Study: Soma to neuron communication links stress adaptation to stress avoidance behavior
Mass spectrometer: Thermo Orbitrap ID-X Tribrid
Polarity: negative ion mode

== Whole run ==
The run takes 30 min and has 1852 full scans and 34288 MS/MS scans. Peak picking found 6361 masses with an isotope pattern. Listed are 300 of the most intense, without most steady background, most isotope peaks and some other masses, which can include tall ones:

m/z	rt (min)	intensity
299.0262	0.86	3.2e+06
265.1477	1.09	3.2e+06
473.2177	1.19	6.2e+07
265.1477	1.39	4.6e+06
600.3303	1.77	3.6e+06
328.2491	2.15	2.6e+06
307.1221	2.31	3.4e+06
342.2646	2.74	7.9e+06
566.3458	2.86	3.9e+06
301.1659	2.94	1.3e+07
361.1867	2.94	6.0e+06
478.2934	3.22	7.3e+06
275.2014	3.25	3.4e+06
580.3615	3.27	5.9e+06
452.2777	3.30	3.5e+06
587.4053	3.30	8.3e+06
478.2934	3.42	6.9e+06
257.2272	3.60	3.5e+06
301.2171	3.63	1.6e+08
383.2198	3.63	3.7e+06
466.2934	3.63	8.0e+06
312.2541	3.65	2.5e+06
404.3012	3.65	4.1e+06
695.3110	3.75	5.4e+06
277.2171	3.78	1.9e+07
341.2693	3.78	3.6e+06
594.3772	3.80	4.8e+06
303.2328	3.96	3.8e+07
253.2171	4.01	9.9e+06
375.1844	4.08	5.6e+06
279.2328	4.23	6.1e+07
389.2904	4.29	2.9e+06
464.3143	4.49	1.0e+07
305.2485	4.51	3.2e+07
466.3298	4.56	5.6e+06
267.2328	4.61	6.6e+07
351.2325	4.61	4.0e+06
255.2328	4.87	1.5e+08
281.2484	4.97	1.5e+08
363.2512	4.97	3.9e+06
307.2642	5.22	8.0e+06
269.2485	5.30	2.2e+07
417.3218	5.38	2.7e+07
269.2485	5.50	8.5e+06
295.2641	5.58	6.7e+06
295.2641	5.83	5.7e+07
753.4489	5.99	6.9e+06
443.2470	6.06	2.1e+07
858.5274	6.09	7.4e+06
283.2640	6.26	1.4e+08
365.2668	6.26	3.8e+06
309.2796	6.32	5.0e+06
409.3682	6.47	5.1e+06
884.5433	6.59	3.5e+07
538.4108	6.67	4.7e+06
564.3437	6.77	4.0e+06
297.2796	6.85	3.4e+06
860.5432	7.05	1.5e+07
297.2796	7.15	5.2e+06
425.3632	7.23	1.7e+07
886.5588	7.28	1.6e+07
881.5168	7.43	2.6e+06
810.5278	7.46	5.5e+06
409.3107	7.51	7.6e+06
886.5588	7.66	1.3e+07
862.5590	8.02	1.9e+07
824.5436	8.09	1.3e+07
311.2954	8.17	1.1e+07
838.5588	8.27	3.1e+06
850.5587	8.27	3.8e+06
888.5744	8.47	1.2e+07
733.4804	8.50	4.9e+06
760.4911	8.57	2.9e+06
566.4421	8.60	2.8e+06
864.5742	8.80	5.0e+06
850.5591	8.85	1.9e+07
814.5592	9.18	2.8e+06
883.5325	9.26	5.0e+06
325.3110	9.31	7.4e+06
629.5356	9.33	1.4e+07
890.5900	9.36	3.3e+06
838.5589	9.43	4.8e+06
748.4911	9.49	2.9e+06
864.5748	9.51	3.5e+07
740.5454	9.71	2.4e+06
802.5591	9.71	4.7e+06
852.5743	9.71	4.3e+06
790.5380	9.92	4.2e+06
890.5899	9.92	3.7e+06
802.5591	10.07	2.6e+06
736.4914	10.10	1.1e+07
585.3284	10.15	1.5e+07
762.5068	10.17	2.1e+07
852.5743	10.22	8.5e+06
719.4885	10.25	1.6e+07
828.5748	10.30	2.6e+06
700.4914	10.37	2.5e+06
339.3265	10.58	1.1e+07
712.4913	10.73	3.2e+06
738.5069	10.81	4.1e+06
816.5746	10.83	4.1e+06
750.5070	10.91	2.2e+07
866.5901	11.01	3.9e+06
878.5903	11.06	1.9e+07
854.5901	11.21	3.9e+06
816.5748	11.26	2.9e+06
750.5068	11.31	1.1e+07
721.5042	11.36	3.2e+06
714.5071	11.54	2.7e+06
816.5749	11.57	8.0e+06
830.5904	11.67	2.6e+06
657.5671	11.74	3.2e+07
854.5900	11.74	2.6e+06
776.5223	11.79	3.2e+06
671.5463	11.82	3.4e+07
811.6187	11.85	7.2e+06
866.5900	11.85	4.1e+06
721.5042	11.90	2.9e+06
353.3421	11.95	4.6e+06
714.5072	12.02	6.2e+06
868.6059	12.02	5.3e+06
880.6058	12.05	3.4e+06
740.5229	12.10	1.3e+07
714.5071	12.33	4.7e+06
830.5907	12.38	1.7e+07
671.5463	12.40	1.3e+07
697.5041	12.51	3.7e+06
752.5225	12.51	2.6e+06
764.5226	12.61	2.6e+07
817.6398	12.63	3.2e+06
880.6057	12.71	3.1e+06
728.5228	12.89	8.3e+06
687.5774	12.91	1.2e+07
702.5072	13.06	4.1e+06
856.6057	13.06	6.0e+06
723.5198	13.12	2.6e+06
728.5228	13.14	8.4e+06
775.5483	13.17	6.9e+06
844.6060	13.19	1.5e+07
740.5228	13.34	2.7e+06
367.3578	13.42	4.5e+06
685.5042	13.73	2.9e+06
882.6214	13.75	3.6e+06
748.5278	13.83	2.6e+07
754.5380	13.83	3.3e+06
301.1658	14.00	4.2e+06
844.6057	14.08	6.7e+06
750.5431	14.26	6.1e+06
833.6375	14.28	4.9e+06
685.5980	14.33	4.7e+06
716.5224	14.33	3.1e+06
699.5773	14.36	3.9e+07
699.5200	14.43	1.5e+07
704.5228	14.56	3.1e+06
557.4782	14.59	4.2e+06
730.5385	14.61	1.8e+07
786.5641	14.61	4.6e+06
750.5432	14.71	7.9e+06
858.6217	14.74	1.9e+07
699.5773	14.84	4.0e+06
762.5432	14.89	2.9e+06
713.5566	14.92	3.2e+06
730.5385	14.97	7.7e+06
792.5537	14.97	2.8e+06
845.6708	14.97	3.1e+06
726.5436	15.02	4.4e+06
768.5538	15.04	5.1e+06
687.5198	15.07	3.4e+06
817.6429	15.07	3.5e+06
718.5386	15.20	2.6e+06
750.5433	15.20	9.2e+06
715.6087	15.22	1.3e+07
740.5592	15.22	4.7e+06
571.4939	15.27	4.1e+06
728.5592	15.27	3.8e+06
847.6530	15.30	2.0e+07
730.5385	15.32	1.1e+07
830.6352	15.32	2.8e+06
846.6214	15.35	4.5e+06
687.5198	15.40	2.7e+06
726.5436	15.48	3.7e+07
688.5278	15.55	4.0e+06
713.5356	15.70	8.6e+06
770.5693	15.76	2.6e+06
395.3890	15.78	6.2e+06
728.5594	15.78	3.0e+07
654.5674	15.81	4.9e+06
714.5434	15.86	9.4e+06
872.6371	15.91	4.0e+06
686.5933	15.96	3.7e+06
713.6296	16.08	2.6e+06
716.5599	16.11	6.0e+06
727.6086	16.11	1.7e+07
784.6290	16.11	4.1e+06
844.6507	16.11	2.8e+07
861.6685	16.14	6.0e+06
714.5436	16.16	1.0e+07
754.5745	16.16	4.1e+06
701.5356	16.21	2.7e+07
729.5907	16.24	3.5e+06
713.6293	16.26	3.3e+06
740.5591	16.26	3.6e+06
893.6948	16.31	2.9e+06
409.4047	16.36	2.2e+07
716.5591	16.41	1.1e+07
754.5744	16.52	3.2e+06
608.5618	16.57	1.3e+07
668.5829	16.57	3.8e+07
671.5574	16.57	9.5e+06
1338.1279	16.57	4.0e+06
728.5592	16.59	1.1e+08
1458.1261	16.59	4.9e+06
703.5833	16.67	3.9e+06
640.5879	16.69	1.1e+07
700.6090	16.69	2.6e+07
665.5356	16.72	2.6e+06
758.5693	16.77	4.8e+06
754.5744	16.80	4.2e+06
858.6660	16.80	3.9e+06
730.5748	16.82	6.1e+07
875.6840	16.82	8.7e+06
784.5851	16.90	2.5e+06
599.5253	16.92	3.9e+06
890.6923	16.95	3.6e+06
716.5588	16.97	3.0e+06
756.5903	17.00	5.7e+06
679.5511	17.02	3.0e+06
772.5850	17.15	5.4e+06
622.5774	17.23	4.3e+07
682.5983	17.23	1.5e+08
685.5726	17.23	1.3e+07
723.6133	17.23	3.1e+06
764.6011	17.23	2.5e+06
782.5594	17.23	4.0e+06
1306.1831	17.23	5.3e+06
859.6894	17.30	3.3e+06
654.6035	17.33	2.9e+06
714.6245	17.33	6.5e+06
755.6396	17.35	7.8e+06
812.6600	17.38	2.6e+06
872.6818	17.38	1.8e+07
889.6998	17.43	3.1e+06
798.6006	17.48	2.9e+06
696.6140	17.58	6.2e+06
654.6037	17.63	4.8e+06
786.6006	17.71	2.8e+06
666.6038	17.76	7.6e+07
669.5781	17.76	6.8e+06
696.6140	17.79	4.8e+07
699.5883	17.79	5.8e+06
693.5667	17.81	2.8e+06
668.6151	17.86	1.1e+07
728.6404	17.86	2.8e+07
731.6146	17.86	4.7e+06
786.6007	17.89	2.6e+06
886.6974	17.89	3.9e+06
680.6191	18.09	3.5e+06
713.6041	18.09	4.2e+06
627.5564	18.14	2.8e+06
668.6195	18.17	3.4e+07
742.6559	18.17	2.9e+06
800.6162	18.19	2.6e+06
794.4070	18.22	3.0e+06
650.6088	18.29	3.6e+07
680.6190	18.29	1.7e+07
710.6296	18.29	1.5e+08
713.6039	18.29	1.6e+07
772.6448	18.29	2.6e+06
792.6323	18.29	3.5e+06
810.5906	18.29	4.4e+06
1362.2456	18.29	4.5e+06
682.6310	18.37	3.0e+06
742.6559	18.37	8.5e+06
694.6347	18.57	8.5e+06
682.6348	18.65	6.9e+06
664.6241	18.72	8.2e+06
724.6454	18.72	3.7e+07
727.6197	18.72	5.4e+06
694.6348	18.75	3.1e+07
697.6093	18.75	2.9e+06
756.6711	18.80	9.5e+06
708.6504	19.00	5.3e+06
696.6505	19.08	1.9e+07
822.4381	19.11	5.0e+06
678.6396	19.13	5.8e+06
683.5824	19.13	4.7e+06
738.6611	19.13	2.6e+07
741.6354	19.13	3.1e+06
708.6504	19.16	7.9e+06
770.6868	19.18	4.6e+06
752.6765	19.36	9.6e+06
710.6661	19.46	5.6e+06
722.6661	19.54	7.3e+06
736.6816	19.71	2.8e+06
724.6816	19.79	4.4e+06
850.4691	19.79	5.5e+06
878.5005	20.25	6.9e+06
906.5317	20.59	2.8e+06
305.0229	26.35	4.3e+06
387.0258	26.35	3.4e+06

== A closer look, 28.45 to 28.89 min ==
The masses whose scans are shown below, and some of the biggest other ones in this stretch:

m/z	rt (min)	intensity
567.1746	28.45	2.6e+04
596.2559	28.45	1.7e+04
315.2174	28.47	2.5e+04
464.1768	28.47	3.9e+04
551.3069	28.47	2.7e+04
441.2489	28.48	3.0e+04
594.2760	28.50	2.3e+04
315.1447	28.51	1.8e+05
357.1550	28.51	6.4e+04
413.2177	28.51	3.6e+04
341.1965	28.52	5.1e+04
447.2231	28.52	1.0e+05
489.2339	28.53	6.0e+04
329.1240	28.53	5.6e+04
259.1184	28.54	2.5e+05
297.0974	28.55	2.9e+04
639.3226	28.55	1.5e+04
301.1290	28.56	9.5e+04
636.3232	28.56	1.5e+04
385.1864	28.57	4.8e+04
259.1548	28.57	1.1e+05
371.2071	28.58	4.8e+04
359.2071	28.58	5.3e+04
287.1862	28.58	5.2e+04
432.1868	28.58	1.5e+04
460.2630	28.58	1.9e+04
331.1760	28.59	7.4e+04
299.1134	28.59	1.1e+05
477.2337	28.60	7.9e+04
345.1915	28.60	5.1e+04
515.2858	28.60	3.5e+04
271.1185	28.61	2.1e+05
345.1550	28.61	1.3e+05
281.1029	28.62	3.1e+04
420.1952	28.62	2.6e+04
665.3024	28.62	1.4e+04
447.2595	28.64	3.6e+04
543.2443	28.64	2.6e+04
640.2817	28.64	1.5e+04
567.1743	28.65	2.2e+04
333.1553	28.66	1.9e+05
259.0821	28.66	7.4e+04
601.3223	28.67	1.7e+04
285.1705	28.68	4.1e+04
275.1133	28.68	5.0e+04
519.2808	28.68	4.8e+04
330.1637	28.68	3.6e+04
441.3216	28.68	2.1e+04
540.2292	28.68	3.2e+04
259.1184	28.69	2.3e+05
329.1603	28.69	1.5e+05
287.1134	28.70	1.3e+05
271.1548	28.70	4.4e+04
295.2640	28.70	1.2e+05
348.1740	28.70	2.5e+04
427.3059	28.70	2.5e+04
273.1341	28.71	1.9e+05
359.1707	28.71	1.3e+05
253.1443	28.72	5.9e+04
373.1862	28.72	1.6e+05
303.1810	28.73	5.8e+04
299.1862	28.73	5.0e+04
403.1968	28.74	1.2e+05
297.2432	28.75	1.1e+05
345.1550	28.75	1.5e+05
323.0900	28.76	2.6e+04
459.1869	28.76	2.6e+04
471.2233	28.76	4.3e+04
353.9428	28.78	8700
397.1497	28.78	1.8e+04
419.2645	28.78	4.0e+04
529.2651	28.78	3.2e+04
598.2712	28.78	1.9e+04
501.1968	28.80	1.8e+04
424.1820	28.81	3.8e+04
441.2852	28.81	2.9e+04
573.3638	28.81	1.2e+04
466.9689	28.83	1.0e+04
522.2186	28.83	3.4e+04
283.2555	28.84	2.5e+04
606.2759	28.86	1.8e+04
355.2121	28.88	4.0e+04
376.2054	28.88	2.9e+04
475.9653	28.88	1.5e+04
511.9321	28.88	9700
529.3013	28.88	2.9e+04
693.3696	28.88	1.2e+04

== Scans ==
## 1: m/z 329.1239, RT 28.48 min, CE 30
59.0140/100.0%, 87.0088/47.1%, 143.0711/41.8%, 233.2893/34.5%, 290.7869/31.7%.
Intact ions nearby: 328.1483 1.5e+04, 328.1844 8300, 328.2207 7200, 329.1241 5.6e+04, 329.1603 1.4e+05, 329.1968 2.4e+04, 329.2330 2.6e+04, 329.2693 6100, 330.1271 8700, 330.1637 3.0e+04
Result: Composition C15H21O8-; not identified further. (p = 0.92).
Assigned peaks: 59.0140: C2H3O2-; 87.0088: C3H3O3-; 143.0711: C7H11O3-

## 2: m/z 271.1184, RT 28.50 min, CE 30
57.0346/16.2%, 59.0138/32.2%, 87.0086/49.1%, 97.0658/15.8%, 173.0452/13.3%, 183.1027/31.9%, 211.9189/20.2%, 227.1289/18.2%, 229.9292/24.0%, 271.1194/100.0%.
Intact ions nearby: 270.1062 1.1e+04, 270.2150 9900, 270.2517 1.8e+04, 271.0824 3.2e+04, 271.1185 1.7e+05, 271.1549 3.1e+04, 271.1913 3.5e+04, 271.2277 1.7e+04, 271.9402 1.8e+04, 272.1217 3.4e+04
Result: Composition C13H19O6-; not identified further. (p = 0.98).
Assigned peaks: 57.0346: C3H5O-; 59.0138: C2H3O2-; 87.0086: C3H3O3-; 97.0658: C6H9O-; 173.0452: C7H9O5- (loss of C6H10O); 183.1027: C10H15O3- (loss of C3H4O3); 227.1289: C12H19O4- (loss of CO2); 271.1194: C13H19O6- precursor

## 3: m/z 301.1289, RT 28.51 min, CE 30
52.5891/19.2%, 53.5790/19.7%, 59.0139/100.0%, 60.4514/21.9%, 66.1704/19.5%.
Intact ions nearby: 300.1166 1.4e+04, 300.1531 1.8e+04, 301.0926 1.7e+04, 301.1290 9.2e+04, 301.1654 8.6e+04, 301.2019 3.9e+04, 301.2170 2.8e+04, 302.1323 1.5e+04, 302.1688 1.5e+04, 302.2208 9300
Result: Composition C14H21O7-; not identified further. A better scan would help confirm this. (p = 0.94) The spectrum may be mixed.
Assigned peaks: 59.0139: C2H3O2-

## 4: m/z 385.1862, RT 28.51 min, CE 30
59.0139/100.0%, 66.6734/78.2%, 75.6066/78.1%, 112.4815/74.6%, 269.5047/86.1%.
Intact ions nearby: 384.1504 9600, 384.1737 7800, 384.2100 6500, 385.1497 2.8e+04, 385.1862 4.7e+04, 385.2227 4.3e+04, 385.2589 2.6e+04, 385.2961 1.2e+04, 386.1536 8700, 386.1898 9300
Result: Composition C19H29O8-; not identified further. A better scan would help confirm this. Much of the strong signal is not assigned to this ion. The spectrum may be mixed.

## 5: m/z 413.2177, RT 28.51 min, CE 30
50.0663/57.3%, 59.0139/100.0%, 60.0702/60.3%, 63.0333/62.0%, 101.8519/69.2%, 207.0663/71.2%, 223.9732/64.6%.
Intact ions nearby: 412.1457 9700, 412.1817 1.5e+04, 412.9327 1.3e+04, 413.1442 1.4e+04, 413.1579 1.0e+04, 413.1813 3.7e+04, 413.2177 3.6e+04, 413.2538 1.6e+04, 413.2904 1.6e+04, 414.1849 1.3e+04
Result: Ion formula probably C21H33O8-. A better scan would help confirm this. Much of the strong signal is not assigned to this ion. The spectrum may be mixed.

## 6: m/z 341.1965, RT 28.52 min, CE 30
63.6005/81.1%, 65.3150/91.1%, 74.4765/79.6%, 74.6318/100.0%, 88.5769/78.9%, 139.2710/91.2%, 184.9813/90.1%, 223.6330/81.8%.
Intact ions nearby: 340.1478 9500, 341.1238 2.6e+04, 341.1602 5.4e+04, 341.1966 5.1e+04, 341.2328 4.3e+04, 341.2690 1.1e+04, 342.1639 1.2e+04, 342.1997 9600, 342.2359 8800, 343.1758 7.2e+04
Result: Ion formula probably C18H29O6-. A better scan would help confirm this. Much of the strong signal is not assigned to this ion. The spectrum may be mixed.

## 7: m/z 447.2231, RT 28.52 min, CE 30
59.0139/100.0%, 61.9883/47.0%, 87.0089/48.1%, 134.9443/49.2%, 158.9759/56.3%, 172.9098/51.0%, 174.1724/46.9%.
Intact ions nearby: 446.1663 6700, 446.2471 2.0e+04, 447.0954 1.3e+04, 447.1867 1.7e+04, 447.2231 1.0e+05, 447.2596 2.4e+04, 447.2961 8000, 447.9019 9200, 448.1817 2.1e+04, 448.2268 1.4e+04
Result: Ion formula probably C21H35O10-. A better scan would help confirm this. Much of the strong signal is not assigned to this ion.

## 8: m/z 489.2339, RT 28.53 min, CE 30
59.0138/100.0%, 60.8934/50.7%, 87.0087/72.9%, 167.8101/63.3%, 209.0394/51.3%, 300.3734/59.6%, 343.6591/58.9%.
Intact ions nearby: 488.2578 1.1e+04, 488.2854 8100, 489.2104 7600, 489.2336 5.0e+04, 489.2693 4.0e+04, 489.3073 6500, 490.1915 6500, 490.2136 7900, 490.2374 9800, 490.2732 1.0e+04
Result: Ion formula probably C23H37O11-. Another ion of the same compound would help confirm this. Much of the strong signal is not assigned to this ion. The spectrum may be mixed.

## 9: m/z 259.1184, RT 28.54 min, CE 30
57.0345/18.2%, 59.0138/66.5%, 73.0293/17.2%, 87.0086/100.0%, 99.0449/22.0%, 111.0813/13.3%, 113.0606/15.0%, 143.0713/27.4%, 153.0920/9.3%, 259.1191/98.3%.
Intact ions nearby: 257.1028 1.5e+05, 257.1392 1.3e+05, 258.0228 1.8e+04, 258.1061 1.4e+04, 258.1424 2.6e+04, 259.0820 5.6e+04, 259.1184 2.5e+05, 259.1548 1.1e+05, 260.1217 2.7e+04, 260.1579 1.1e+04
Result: Composition C12H19O6-; not identified further. (p = 1.00).
Assigned peaks: 57.0345: C3H5O-; 59.0138: C2H3O2-; 73.0293: C3H5O2-; 87.0086: C3H3O3-; 99.0449: C5H7O2-; 111.0813: C7H11O-; 113.0606: C6H9O2-; 143.0713: C7H11O3-; 153.0920: C9H13O2-; 259.1191: C12H19O6- precursor

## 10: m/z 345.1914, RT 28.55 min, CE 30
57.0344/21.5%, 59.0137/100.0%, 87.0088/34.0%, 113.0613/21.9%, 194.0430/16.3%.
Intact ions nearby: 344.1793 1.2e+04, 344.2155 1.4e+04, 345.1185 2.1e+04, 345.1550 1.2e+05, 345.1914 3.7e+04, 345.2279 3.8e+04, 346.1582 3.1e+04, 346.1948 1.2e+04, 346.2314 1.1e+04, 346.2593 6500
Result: Composition C17H29O7-; not identified further. (p = 0.98).
Assigned peaks: 57.0344: C3H5O-; 59.0137: C2H3O2-; 87.0088: C3H3O3-; 113.0613: C6H9O2-

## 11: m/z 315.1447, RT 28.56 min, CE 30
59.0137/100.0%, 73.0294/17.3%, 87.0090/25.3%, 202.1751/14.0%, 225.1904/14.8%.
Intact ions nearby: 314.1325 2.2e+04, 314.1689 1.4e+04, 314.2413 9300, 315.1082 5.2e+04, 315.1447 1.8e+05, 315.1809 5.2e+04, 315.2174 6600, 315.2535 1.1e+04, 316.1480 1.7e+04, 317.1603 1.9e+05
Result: Ion formula probably C15H23O7-. (p = 0.54).
Assigned peaks: 59.0137: C2H3O2-; 73.0294: C3H5O2-; 87.0090: C3H3O3-

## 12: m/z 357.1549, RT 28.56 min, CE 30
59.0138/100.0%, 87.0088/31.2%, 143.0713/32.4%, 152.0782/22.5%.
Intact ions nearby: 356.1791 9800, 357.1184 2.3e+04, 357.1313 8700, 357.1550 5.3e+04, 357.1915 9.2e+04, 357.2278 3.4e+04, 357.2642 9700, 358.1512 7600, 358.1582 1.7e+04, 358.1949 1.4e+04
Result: Composition C17H25O8-; not identified further. (p = 0.96).
Assigned peaks: 59.0138: C2H3O2-; 87.0088: C3H3O3-; 143.0713: C7H11O3-

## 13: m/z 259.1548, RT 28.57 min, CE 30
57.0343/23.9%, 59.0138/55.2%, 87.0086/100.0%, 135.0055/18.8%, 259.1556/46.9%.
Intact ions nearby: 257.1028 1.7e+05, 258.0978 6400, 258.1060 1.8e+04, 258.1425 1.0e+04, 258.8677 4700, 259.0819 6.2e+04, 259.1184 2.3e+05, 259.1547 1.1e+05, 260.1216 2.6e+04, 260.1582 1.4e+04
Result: Composition C13H23O5-; not identified further. (p = 0.99).
Assigned peaks: 57.0343: C3H5O-; 59.0138: C2H3O2-; 87.0086: C3H3O3-; 259.1556: C13H23O5- precursor

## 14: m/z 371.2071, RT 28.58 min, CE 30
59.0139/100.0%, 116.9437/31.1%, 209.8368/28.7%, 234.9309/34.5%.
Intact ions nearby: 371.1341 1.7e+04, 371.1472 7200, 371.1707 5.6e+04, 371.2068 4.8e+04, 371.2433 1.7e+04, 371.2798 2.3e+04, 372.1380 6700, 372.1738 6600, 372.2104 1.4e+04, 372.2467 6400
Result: Composition C19H31O7-; not identified further. (p = 0.91).
Assigned peaks: 59.0139: C2H3O2-

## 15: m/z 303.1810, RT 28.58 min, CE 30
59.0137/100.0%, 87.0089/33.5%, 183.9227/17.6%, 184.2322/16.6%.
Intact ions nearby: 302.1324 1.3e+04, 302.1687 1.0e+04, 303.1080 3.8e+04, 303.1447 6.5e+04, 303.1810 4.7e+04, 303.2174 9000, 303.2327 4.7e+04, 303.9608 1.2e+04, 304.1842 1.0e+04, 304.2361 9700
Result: Composition C15H27O6-; not identified further. (p = 0.94).
Assigned peaks: 59.0137: C2H3O2-; 87.0089: C3H3O3-

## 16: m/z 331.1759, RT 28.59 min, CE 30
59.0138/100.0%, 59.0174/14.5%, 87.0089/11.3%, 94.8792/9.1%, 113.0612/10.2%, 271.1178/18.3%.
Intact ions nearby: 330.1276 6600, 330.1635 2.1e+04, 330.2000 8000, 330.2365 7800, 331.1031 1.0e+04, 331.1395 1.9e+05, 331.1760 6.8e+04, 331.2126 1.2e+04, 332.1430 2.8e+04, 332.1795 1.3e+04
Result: Composition C16H27O7-; not identified further. (p = 0.98).
Assigned peaks: 59.0138: C2H3O2-; 87.0089: C3H3O3-; 113.0612: C6H9O2-; 271.1178: C13H19O6- (loss of C3H8O)

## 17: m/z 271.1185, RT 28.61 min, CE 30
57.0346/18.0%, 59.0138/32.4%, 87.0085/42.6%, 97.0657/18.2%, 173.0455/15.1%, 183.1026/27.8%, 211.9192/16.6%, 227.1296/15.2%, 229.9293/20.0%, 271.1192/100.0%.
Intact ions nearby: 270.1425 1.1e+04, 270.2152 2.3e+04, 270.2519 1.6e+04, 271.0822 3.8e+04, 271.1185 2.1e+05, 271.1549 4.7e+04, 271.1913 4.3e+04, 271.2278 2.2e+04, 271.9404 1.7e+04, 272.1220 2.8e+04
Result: Composition C13H19O6-; not identified further. (p = 0.98).
Assigned peaks: 57.0346: C3H5O-; 59.0138: C2H3O2-; 87.0085: C3H3O3-; 97.0657: C6H9O-; 173.0455: C7H9O5- (loss of C6H10O); 183.1026: C10H15O3- (loss of C3H4O3); 227.1296: C12H19O4- (loss of CO2); 271.1192: C13H19O6- precursor

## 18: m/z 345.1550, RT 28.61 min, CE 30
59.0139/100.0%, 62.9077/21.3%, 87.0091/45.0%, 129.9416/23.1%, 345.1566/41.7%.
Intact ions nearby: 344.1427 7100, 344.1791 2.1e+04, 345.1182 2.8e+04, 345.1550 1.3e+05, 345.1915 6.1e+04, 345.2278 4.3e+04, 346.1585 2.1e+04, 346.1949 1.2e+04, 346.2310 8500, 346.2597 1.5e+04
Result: Composition C16H25O8-; not identified further. (p = 0.97).
Assigned peaks: 59.0139: C2H3O2-; 87.0091: C3H3O3-; 345.1566: C16H25O8- precursor

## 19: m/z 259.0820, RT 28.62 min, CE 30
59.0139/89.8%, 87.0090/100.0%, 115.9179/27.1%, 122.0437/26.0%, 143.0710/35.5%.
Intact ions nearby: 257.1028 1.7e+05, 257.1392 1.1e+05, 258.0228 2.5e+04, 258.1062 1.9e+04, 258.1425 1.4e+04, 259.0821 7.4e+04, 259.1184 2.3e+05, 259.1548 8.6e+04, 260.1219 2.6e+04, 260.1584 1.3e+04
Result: Composition C11H15O7-; not identified further. (p = 0.91).
Assigned peaks: 59.0139: C2H3O2-; 87.0090: C3H3O3-; 143.0710: C7H11O3-
Structure candidates for C11H16O7 [M-H]-, most likely first: CC(=O)C1(O)OC(C)C(O)(C(C)=O)C1(O)C(C)=O (0.09); CC(=O)OC1C(C)OC(O)(C(C)=O)C1(O)C(C)=O (0.06); not listed (0.85)

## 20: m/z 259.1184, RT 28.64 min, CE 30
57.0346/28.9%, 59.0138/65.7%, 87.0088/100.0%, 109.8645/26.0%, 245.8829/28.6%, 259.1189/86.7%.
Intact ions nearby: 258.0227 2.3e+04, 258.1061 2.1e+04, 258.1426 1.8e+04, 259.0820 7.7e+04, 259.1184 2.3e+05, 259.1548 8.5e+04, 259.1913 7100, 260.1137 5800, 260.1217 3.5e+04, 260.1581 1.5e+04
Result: Composition C12H19O6-; not identified further. (p = 0.90).
Assigned peaks: 57.0346: C3H5O-; 59.0138: C2H3O2-; 87.0088: C3H3O3-; 259.1189: C12H19O6- precursor
Structure candidates for C12H20O6 [M-H]-, most likely first: 8-[(2S,4S)-2,4-dihydroxy-3-oxooxolan-2-yl]octanoic acid, O=C(O)CCCCCCCC1(O)OCC(O)C1=O (0.14); OC1OC2COC3(CCCCC3)OC2C(O)C1O (0.04); not listed (0.82)

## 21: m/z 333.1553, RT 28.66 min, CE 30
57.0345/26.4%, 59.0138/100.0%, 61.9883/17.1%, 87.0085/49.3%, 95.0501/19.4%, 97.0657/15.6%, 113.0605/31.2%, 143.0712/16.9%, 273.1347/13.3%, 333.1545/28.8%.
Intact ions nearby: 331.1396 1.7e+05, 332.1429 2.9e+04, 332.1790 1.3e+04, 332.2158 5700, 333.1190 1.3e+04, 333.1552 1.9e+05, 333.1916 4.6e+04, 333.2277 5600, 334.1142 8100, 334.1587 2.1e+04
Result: Composition C15H25O8-; not identified further. (p = 0.93).
Assigned peaks: 57.0345: C3H5O-; 59.0138: C2H3O2-; 87.0085: C3H3O3-; 95.0501: C6H7O-; 97.0657: C6H9O-; 113.0605: C6H9O2-; 143.0712: C7H11O3-; 273.1347: C13H21O6- (loss of C2H4O2); 333.1545: C15H25O8- precursor

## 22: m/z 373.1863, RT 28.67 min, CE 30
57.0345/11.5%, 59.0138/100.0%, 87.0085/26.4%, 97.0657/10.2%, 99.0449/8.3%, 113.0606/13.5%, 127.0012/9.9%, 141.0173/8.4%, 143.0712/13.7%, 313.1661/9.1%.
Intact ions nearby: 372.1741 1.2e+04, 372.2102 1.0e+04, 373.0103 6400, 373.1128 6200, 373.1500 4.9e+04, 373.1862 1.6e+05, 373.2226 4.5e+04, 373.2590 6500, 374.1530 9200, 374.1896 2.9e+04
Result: Composition C18H29O8-; not identified further. (p = 0.98).
Assigned peaks: 57.0345: C3H5O-; 59.0138: C2H3O2-; 87.0085: C3H3O3-; 97.0657: C6H9O-; 99.0449: C5H7O2-; 113.0606: C6H9O2-; 143.0712: C7H11O3-; 313.1661: C16H25O6- (loss of C2H4O2)

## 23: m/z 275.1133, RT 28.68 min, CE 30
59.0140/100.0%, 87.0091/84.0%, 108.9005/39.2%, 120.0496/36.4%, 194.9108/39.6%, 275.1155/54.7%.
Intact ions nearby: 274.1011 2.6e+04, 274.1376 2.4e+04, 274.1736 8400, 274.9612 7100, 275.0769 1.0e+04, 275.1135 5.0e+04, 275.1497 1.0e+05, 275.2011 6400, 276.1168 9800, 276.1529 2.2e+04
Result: Ion formula probably C12H19O7-. (p = 0.89) The spectrum may be mixed.
Assigned peaks: 59.0140: C2H3O2-; 87.0091: C3H3O3-; 275.1155: C12H19O7- precursor

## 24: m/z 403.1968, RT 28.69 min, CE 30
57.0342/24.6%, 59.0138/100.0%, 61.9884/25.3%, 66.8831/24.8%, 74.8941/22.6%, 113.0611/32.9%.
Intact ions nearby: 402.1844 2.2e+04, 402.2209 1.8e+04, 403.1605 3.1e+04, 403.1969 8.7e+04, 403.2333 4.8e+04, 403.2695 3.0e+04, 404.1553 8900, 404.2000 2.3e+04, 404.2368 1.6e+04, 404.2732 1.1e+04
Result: Composition C19H31O9-; not identified further. (p = 0.97).
Assigned peaks: 57.0342: C3H5O-; 59.0138: C2H3O2-; 113.0611: C6H9O2-

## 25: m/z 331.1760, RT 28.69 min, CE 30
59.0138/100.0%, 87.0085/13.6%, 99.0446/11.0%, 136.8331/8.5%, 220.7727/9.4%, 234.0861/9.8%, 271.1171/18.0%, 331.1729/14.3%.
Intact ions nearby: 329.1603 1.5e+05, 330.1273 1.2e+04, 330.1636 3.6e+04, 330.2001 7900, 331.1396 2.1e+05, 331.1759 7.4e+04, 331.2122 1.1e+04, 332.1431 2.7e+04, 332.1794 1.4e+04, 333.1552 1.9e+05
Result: Composition C16H27O7-; not identified further. (p = 0.98).
Assigned peaks: 59.0138: C2H3O2-; 87.0085: C3H3O3-; 99.0446: C5H7O2-; 331.1729: C16H27O7- precursor

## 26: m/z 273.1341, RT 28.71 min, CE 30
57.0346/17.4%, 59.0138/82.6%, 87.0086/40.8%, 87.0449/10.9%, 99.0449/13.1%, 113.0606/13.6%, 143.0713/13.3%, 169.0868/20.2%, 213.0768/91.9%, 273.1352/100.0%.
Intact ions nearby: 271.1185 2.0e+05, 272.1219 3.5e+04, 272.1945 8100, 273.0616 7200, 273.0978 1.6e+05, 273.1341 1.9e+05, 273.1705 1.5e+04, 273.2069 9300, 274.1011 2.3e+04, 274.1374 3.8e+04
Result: Composition C13H21O6-; not identified further. (p = 1.00).
Assigned peaks: 57.0346: C3H5O-; 59.0138: C2H3O2-; 87.0086: C3H3O3-; 87.0449: C4H7O2-; 99.0449: C5H7O2-; 113.0606: C6H9O2-; 143.0713: C7H11O3-; 169.0868: C9H13O3-; 213.0768: C10H13O5- (loss of C3H8O); 273.1352: C13H21O6- precursor

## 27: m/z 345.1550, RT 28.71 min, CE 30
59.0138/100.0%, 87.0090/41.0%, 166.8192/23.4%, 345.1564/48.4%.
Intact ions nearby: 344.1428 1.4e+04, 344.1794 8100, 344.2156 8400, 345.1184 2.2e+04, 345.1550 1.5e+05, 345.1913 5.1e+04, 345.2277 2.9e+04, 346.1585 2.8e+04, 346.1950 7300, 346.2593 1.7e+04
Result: Composition C16H25O8-; not identified further. (p = 0.97).
Assigned peaks: 59.0138: C2H3O2-; 87.0090: C3H3O3-; 345.1564: C16H25O8- precursor

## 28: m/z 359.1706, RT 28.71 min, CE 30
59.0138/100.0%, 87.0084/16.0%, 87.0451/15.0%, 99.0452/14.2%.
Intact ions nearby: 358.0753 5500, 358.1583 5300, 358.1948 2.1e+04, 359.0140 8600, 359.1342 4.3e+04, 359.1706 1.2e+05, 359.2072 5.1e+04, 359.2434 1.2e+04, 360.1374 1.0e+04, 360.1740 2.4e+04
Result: Composition C17H27O8-; not identified further. (p = 0.97).
Assigned peaks: 59.0138: C2H3O2-; 87.0084: C3H3O3-; 87.0451: C4H7O2-; 99.0452: C5H7O2-

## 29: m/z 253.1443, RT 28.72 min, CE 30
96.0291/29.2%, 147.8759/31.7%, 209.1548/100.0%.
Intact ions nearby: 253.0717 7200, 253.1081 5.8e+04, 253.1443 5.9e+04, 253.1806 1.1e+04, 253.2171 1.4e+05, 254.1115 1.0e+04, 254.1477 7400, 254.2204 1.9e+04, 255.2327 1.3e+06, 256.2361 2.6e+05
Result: Likely formula C14H22O4 ([M-H]-, ion C14H21O4-). (p = 0.75) The spectrum may be mixed.
Assigned peaks: 209.1548: C13H21O2- (loss of CO2)
Structure candidates for C14H22O4 [M-H]-, most likely first: C=C1C(=O)OC(CCCCCCCC)C1C(=O)O (0.26); 4-methyl-2-octyl-5-oxo-2H-furan-3-carboxylic acid, CCCCCCCCC1OC(=O)C(C)=C1C(=O)O (0.03); not listed (0.71)

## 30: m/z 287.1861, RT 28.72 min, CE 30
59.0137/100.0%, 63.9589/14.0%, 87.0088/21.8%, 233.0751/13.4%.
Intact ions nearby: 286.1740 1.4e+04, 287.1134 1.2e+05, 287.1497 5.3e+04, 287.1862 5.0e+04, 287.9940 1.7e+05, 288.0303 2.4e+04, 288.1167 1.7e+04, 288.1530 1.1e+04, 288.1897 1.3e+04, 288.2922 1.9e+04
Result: Likely formula C15H28O5 ([M-H]-, ion C15H27O5-). (p = 0.73) The spectrum may be mixed.
Assigned peaks: 59.0137: C2H3O2-; 87.0088: C3H3O3-

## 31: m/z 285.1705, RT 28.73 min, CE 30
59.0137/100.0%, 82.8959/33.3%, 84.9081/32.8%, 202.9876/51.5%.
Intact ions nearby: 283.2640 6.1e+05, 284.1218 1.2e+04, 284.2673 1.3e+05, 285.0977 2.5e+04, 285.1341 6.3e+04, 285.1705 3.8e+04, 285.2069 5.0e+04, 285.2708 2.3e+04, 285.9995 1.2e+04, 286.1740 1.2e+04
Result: Ion formula probably C15H25O5-. The spectrum may be mixed.

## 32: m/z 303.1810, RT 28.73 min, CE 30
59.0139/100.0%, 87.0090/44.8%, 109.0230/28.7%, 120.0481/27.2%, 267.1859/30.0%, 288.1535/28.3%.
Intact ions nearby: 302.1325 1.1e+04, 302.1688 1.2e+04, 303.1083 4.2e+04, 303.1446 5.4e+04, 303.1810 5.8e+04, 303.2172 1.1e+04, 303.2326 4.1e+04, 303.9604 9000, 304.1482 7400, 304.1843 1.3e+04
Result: Ion formula probably C15H27O6-. (p = 0.59) The spectrum may be mixed.
Assigned peaks: 59.0139: C2H3O2-; 87.0090: C3H3O3-

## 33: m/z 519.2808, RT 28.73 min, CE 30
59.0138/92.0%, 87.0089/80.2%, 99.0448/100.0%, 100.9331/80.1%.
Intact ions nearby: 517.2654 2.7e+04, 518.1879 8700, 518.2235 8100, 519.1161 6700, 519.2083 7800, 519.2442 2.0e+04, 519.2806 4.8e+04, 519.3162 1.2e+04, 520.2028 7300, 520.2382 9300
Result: Ion formula probably C25H43O11-. Another ion of the same compound would help confirm this. (p = 0.58).
Assigned peaks: 59.0138: C2H3O2-; 87.0089: C3H3O3-; 99.0448: C5H7O2-

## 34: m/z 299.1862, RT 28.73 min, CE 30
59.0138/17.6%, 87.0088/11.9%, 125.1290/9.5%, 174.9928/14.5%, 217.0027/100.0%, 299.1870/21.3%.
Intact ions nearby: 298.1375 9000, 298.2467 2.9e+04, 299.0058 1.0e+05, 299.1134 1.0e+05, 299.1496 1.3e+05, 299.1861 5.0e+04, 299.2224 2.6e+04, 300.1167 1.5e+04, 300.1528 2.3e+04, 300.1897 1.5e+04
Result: Ion formula probably C16H27O5-. Another ion of the same compound would help confirm this. Much of the strong signal is not assigned to this ion. The spectrum may be mixed.

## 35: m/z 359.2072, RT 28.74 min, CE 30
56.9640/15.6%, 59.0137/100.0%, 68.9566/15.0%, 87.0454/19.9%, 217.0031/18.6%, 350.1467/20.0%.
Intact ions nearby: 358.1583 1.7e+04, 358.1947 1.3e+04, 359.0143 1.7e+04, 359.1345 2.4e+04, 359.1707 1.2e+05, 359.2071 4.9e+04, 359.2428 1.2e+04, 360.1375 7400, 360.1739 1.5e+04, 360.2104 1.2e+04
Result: Ion formula probably C18H31O7-. A better scan would help confirm this. (p = 0.85) The spectrum may be mixed.
Assigned peaks: 59.0137: C2H3O2-; 87.0454: C4H7O2-

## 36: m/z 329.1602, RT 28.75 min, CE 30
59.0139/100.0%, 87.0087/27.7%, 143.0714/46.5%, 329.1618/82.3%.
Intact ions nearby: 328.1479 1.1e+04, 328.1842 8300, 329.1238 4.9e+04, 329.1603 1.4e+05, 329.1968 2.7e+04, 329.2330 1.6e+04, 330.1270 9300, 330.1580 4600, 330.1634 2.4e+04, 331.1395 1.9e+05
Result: Ion formula probably C16H25O7-. A better scan would help confirm this. (p = 0.83).
Assigned peaks: 59.0139: C2H3O2-; 87.0087: C3H3O3-; 143.0714: C7H11O3-; 329.1618: C16H25O7- precursor

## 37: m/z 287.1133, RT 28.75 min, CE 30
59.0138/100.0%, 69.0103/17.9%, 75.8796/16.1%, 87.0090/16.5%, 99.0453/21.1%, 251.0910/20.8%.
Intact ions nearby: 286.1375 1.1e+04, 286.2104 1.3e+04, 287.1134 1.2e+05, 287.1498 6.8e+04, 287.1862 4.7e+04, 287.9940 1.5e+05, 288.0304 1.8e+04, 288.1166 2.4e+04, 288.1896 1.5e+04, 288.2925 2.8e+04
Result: Ion formula probably C13H19O7-. (p = 0.56) The spectrum may be mixed.
Assigned peaks: 59.0138: C2H3O2-; 87.0090: C3H3O3-; 99.0453: C5H7O2-

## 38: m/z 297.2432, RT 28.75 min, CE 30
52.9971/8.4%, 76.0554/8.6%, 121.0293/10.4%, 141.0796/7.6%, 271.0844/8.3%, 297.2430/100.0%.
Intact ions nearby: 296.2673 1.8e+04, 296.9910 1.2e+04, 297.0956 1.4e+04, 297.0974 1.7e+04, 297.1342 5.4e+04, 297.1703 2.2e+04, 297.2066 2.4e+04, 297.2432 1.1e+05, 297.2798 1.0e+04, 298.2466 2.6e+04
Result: Composition C18H33O3-; not identified further. A better scan would help confirm this. The spectrum may be mixed.

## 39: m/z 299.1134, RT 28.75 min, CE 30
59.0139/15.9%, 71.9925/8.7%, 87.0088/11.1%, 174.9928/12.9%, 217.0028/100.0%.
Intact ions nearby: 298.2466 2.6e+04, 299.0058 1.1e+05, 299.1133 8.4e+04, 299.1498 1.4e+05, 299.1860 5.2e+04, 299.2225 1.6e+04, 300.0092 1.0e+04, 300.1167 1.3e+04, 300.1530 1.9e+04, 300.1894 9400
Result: Ion formula probably C14H19O7-. Another ion of the same compound would help confirm this. Much of the strong signal is not assigned to this ion. The spectrum may be mixed.

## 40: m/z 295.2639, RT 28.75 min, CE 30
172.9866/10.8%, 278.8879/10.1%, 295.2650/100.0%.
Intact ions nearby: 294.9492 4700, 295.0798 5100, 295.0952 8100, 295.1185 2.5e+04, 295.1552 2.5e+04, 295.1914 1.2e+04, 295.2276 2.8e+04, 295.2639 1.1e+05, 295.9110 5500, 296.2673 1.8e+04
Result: Ion formula probably C19H35O2-. A better scan would help confirm this.

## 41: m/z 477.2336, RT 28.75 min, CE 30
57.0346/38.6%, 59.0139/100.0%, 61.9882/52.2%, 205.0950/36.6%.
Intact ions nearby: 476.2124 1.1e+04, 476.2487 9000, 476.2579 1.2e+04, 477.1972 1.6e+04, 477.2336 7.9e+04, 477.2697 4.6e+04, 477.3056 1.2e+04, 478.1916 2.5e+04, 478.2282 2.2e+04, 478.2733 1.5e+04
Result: Ion formula probably C22H37O11-. A better scan would help confirm this. (p = 0.71).
Assigned peaks: 57.0346: C3H5O-; 59.0139: C2H3O2-

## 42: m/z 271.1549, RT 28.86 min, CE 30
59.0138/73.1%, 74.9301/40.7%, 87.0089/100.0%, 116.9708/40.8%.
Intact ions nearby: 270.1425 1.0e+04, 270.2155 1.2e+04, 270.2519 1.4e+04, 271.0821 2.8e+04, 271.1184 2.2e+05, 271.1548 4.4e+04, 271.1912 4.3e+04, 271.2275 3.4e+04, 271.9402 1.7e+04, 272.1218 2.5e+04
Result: Composition C14H23O5-; not identified further. (p = 0.92).
Assigned peaks: 59.0138: C2H3O2-; 87.0089: C3H3O3-

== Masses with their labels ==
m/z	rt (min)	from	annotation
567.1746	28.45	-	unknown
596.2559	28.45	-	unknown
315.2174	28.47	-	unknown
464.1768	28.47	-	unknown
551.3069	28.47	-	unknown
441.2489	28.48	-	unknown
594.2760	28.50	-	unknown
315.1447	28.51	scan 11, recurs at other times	tentatively C15H23O7- (perhaps background, or a peak's tail)
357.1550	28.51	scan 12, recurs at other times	C17H25O8- (perhaps background, or a peak's tail)
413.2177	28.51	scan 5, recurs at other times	tentatively C21H33O8- (the spectrum may be mixed) (perhaps background, or a peak's tail)
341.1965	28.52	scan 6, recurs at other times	tentatively C18H29O6- (the spectrum may be mixed) (perhaps background, or a peak's tail)
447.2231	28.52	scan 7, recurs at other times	tentatively C21H35O10- (the spectrum may be mixed) (perhaps background, or a peak's tail)
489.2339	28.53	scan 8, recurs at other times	tentatively C23H37O11- (the spectrum may be mixed) (perhaps background, or a peak's tail)
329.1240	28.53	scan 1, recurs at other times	C15H21O8- (perhaps background, or a peak's tail)
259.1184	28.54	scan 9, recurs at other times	C12H19O6- (perhaps background, or a peak's tail)
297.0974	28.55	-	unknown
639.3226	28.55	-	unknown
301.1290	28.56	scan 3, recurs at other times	probably C14H21O7- (the spectrum may be mixed) (perhaps background, or a peak's tail)
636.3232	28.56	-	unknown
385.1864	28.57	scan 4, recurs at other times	probably C19H29O8- (the spectrum may be mixed) (perhaps background, or a peak's tail)
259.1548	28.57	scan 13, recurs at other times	C13H23O5- (perhaps background, or a peak's tail)
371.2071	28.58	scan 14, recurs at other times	C19H31O7- (perhaps background, or a peak's tail)
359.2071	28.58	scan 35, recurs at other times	tentatively C18H31O7- (the spectrum may be mixed) (perhaps background, or a peak's tail)
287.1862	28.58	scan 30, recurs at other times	probably C15H28O5 [M-H]- (the spectrum may be mixed) (perhaps background, or a peak's tail)
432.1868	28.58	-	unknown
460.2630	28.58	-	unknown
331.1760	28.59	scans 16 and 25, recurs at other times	C16H27O7- (perhaps background, or a peak's tail)
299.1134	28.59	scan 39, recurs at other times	tentatively C14H19O7- (the spectrum may be mixed) (perhaps background, or a peak's tail)
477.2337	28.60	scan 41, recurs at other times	tentatively C22H37O11- (perhaps background, or a peak's tail)
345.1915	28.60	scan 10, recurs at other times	C17H29O7- (perhaps background, or a peak's tail)
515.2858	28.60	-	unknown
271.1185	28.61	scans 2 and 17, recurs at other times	C13H19O6- (perhaps background, or a peak's tail)
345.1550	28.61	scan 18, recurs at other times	C16H25O8- (perhaps background, or a peak's tail)
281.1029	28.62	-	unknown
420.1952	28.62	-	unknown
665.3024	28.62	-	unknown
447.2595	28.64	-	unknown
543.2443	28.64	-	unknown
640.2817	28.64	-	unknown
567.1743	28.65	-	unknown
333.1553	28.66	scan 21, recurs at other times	C15H25O8- (perhaps background, or a peak's tail)
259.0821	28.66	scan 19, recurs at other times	C11H15O7- (perhaps background, or a peak's tail)
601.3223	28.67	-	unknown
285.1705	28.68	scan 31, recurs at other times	tentatively C15H25O5- (the spectrum may be mixed) (perhaps background, or a peak's tail)
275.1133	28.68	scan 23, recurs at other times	tentatively C12H19O7- (the spectrum may be mixed) (perhaps background, or a peak's tail)
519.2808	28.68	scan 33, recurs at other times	tentatively C25H43O11- (perhaps background, or a peak's tail)
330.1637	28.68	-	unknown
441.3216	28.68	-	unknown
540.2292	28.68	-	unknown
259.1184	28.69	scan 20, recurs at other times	C12H19O6- (perhaps background, or a peak's tail)
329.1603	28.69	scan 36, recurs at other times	tentatively C16H25O7- (perhaps background, or a peak's tail)
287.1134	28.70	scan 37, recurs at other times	tentatively C13H19O7- (the spectrum may be mixed) (perhaps background, or a peak's tail)
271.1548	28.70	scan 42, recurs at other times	C14H23O5- (perhaps background, or a peak's tail)
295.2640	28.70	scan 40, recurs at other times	tentatively C19H35O2- (perhaps background, or a peak's tail)
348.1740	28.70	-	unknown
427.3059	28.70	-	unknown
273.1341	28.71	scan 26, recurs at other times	C13H21O6- (perhaps background, or a peak's tail)
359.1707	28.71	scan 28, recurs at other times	C17H27O8- (perhaps background, or a peak's tail)
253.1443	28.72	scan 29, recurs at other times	probably C14H22O4 [M-H]- (the spectrum may be mixed) (perhaps background, or a peak's tail)
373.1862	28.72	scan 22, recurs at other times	C18H29O8- (perhaps background, or a peak's tail)
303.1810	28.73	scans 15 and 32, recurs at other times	C15H27O6- (perhaps background, or a peak's tail)
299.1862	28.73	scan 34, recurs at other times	tentatively C16H27O5- (the spectrum may be mixed) (perhaps background, or a peak's tail)
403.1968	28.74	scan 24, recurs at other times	C19H31O9- (perhaps background, or a peak's tail)
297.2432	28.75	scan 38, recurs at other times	probably C18H33O3- (the spectrum may be mixed) (perhaps background, or a peak's tail)
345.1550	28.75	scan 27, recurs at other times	C16H25O8- (perhaps background, or a peak's tail)
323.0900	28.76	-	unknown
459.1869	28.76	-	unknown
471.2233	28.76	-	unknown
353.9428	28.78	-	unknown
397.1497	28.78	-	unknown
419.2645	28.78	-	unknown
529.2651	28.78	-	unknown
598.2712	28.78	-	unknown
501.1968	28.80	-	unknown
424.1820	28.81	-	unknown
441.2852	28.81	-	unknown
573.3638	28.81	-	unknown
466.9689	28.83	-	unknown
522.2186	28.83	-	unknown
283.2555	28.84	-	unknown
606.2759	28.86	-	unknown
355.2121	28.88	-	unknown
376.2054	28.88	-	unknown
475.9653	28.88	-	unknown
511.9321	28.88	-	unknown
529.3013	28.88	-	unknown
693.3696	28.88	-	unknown